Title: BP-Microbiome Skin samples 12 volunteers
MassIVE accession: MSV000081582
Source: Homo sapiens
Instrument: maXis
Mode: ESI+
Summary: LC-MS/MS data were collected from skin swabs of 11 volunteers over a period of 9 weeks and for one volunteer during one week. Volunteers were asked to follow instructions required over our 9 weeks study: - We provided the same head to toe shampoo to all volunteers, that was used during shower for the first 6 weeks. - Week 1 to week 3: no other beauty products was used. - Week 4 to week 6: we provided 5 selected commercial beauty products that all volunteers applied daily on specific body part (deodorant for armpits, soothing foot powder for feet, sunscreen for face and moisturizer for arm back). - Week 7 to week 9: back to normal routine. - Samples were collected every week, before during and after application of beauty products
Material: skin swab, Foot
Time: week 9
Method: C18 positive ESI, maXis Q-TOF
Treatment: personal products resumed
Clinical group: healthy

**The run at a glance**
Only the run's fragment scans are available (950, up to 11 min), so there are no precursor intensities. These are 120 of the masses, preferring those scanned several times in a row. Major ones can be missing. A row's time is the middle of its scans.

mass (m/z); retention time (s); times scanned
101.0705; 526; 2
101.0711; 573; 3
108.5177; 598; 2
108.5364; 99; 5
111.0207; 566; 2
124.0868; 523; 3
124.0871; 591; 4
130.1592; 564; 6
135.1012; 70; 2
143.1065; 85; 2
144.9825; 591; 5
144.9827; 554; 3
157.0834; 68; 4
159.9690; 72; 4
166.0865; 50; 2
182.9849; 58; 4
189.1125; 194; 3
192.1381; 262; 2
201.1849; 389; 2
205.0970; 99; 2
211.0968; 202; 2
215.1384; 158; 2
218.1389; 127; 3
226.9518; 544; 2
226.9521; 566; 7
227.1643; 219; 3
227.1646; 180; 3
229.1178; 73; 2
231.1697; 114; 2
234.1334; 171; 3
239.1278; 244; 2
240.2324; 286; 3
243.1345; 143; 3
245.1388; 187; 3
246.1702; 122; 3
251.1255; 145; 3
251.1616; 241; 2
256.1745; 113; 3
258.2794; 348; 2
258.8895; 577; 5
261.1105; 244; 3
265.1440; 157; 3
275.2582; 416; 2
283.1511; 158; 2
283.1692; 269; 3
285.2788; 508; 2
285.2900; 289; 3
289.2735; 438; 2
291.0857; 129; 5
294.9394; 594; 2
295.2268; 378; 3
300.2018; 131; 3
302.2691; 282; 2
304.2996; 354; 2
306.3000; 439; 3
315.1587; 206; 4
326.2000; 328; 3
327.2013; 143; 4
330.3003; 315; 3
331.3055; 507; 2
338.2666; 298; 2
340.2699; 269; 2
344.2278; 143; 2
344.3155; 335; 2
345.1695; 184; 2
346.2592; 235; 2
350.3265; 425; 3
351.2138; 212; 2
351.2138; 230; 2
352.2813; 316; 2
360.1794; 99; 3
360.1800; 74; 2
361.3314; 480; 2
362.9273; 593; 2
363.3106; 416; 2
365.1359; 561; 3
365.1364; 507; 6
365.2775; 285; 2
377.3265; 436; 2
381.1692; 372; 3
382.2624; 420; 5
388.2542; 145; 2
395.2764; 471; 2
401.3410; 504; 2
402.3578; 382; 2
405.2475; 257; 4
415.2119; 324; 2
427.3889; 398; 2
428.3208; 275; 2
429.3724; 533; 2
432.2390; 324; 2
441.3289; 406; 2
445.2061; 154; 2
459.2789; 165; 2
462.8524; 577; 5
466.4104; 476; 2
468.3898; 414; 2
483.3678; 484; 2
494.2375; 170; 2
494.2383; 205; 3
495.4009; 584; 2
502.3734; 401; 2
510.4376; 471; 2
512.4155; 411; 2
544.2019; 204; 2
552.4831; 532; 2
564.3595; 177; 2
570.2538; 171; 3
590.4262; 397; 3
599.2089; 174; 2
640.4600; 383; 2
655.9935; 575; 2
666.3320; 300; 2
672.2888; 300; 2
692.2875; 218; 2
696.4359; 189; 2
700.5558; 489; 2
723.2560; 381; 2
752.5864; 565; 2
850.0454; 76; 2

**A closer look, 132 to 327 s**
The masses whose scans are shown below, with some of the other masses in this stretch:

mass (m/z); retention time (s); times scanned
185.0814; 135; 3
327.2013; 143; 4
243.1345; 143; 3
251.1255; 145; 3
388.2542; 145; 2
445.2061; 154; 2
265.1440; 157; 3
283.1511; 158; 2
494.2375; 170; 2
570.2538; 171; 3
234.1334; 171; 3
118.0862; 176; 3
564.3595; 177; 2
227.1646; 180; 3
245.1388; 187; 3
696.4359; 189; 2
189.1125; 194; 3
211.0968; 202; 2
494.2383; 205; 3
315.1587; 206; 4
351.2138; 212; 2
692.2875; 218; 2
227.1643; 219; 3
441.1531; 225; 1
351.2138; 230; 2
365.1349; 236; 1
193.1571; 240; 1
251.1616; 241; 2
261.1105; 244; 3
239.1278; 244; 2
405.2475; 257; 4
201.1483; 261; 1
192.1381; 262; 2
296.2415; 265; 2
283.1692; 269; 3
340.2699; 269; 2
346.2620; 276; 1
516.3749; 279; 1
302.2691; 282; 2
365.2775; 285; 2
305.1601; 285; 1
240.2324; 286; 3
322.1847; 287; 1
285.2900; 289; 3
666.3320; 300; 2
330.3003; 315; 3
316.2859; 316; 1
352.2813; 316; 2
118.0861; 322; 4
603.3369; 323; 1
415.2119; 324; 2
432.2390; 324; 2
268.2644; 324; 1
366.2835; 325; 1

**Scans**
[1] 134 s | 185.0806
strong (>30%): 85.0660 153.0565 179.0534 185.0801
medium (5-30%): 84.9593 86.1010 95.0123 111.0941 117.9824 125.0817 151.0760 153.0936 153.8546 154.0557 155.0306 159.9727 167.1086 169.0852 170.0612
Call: The ion is C9H13O4+. A better scan would help confirm this. Some main peaks are unassigned, so the spectrum may be mixed.

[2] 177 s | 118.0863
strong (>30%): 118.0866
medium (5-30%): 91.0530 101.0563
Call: The ion is C5H12NO2+.

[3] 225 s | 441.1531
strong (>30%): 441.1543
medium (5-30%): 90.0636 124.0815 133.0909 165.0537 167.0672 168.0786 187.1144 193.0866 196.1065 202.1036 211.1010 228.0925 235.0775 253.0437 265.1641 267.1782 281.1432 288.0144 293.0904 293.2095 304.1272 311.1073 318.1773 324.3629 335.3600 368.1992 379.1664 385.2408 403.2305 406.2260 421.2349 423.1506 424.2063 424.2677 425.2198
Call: Best ion formula, uncertain: C22H26NaO8+. This ion alone may not settle the call. Some main peaks are unassigned, so the spectrum may be mixed.

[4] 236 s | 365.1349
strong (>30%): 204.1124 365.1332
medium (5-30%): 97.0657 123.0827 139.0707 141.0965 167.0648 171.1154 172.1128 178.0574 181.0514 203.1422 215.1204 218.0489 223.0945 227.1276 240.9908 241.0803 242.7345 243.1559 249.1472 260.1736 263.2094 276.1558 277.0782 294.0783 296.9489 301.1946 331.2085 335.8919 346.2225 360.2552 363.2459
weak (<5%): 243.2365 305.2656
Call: By mass alone: 172.1128 C12H14N+, 97.0657 C6H9O+.

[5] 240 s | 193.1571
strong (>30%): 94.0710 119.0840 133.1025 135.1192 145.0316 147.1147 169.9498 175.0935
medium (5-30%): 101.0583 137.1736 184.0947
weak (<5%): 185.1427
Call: The ion is C13H21O+. A better scan would help confirm this. Some main peaks are unassigned, so the spectrum may be mixed.

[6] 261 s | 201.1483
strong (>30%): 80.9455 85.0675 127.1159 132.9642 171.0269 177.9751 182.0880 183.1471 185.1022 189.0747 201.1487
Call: The ion is C11H21O3+. A better scan would help confirm this. Some main peaks are unassigned, so the spectrum may be mixed.

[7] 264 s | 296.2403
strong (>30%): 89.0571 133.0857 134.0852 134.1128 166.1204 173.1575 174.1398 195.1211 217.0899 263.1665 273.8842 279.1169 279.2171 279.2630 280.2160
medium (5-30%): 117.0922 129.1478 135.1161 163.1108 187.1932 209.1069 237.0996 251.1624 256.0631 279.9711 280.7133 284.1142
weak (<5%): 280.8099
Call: The ion is C14H34NO5+. A better scan would help confirm this. Some main peaks are unassigned, so the spectrum may be mixed.

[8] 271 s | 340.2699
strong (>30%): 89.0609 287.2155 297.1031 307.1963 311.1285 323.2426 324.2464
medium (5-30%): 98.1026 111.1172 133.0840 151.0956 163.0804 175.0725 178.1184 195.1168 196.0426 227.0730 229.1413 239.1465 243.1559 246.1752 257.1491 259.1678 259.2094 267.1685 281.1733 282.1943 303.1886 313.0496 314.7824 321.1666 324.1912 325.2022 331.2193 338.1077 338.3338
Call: Best ion formula, uncertain: C16H38NO6+. This ion alone may not settle the call. Some main peaks are unassigned, so the spectrum may be mixed.

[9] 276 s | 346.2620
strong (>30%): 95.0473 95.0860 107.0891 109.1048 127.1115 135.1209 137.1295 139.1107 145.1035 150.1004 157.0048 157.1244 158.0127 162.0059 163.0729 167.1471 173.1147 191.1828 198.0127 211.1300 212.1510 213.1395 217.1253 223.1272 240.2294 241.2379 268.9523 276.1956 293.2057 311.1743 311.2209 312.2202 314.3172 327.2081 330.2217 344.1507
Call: Best ion formula, uncertain: C18H36NO5+. A better scan would help confirm this. Some main peaks are unassigned, so the spectrum may be mixed.

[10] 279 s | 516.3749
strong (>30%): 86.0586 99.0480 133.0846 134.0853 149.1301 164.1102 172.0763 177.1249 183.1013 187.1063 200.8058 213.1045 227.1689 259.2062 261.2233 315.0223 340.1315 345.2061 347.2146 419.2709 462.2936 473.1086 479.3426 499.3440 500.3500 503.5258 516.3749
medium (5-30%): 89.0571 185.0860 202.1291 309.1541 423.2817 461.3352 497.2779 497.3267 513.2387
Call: Best ion formula, uncertain: C24H54NO10+. The call may need more than this one scan. Some main peaks are unassigned, so the spectrum may be mixed.

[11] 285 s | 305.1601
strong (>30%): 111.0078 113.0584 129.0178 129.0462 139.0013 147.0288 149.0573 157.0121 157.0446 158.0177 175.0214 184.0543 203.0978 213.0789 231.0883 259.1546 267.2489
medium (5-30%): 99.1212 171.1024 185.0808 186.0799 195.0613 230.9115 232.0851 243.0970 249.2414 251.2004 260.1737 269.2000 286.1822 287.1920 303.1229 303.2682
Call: Best ion formula, uncertain: C14H25O7+. Some main peaks are unassigned, so the spectrum may be mixed.

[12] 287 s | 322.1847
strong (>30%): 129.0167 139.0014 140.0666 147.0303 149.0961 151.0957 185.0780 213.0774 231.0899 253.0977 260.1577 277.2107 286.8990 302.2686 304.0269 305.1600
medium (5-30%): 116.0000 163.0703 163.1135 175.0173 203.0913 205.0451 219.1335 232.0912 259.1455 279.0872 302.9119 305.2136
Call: Best ion formula, uncertain: C14H28NO7+. This ion alone may not settle the call. Some main peaks are unassigned, so the spectrum may be mixed.

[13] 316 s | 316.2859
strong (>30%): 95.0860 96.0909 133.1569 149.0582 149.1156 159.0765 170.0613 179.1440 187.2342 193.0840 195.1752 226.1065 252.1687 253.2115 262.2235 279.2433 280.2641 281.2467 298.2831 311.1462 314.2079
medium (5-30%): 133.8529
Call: Neutral losses: H2O + NH3 to 281.2467, 2 H2O to 280.2641. By mass alone: 95.0860 C7H11+.

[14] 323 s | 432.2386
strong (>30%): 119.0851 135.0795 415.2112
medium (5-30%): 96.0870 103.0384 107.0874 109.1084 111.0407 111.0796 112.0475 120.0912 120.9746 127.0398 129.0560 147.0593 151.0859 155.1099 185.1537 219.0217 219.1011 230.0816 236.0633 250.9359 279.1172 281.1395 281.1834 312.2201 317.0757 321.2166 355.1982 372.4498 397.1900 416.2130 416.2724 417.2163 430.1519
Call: Tentatively Dimethyldibenzylidene sorbitol, Cc1ccc(C2OC3COC(c4ccc(C)c(C)c4)OC3C(C(O)CO)O2)cc1C or a related isomer (C24H30O6, [M+NH4]+). A better scan would help confirm this. Confidence 0.67.
Assigned peaks:
103.0384: C4H7O3+
111.0796: C7H11O+
119.0851: C9H11+
127.0398: C6H7O3+
135.0795: C9H11O+
185.1537: C11H21O2+
219.1011: C13H15O3+
230.0816: C13H12NO3+
281.1395: C15H21O5+
415.2112: C24H31O6+ loss of NH3
Structure candidates for C24H30O6 [M+NH4]+, most likely first:
0.06 Dimethyldibenzylidene sorbitol, Cc1ccc(C2OC3COC(c4ccc(C)c(C)c4)OC3C(C(O)CO)O2)cc1C
0.05 CCc1ccc(C2OC3COC(c4ccc(CC)cc4)OC3C(C(O)CO)O2)cc1
0.04 Cc1ccc(C2OCC(C(O)C(O)C3COC(c4ccc(C)c(C)c4)O3)O2)cc1C
0.04 Cc1cc(C)cc(C2OC3COC(c4cc(C)cc(C)c4)OC3C(C(O)CO)O2)c1
0.81 something else

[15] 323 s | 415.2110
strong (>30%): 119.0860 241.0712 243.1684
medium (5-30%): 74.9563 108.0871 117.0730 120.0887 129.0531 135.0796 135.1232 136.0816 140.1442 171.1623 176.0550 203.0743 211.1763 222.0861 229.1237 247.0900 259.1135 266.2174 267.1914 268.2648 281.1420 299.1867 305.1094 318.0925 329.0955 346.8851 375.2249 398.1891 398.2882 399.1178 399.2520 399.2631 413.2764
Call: Elutes with scan 14, and together they fit one molecule, C24H30O6, as [M+NH4]+ there and [M+H]+ here. That would make the ion C24H31O6+.

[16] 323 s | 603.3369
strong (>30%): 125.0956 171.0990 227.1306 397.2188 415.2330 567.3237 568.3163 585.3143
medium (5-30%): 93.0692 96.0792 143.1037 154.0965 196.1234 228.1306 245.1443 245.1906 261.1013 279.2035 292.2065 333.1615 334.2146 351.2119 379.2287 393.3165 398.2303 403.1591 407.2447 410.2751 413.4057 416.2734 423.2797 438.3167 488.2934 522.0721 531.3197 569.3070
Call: Best ion formula, uncertain: C30H51O12+. A better scan would help confirm this.

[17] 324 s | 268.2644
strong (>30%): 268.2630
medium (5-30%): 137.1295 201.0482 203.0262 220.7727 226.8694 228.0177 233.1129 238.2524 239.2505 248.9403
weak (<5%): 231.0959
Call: Best ion formula, uncertain: C17H34NO+. A better scan would help confirm this.

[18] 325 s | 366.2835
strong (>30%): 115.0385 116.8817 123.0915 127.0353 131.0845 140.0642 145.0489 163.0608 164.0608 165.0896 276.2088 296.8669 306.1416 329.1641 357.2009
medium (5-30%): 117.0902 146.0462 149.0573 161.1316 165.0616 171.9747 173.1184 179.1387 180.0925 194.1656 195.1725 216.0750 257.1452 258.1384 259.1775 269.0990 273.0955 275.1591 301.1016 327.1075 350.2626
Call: Best ion formula, uncertain: C18H40NO6+. A better scan would help confirm this.

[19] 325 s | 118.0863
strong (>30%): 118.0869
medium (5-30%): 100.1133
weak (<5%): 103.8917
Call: Best ion formula, uncertain: C5H12NO2+. A better scan would help confirm this.

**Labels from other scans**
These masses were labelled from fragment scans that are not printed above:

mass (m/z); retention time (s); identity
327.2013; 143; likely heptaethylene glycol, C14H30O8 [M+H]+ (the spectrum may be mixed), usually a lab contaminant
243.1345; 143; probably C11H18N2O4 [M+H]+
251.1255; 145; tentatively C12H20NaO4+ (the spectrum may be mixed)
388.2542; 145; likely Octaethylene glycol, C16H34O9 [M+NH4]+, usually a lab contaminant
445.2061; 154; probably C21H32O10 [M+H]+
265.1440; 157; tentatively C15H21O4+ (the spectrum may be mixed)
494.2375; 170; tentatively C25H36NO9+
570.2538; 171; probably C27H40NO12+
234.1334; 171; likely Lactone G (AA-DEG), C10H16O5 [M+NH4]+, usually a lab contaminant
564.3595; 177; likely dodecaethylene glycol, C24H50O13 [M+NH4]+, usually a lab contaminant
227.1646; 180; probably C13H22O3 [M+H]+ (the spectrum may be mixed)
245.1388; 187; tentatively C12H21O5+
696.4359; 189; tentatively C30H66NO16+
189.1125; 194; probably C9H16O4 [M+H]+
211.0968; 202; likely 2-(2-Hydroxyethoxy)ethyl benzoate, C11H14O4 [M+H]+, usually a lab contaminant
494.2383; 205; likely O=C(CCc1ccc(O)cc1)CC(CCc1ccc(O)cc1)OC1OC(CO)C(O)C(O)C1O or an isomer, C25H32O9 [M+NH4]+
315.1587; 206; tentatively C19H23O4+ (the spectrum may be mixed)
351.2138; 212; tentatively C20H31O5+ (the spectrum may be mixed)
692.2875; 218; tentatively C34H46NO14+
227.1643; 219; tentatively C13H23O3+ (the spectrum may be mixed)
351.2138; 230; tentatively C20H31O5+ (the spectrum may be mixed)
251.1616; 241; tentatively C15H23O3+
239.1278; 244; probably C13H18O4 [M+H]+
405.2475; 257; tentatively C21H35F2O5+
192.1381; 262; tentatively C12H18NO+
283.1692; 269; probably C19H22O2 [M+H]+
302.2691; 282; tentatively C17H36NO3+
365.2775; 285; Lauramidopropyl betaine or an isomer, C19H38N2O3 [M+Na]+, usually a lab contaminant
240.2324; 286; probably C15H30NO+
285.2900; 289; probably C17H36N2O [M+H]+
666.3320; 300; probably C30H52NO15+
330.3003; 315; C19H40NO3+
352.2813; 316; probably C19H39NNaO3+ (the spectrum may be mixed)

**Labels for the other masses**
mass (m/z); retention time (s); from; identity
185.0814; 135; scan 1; probably C9H13O4+ (the spectrum may be mixed)
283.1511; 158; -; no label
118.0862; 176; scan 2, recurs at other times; probably C5H12NO2+ (perhaps background, or a peak's tail)
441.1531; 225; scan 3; tentatively C22H26NaO8+ (the spectrum may be mixed)
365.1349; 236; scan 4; no label
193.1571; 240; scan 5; probably C13H21O+ (the spectrum may be mixed)
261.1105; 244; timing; probably [M+Na]+ of the molecule that gives 239.1278 (C13H18O4)
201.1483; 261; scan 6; probably C11H21O3+ (the spectrum may be mixed)
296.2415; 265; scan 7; probably C14H34NO5+ (the spectrum may be mixed)
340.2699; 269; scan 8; tentatively C16H38NO6+ (the spectrum may be mixed)
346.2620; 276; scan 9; tentatively C18H36NO5+ (the spectrum may be mixed)
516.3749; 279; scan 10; tentatively C24H54NO10+ (the spectrum may be mixed)
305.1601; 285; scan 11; tentatively C14H25O7+ (the spectrum may be mixed)
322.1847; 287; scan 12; tentatively C14H28NO7+ (the spectrum may be mixed)
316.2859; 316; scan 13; no label
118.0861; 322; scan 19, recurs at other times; tentatively C5H12NO2+ (perhaps background, or a peak's tail)
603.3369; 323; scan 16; tentatively C30H51O12+
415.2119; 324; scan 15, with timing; probably [M+H]+ of the molecule that gives 432.2390 (tentatively Dimethyldibenzylidene sorbitol or an isomer)
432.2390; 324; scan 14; tentatively Dimethyldibenzylidene sorbitol or an isomer, C24H30O6 [M+NH4]+
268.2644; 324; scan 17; tentatively C17H34NO+
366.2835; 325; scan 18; tentatively C18H40NO6+

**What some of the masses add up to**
- At 244 s, 2 masses probably come from one molecule, C13H18O4: 239.1278 [M+H]+ and 261.1105 [M+Na]+.
- At 324 s, 2 masses probably come from one molecule, tentatively Dimethyldibenzylidene sorbitol or an isomer (C24H30O6): 432.2390 [M+NH4]+ and 415.2119 [M+H]+.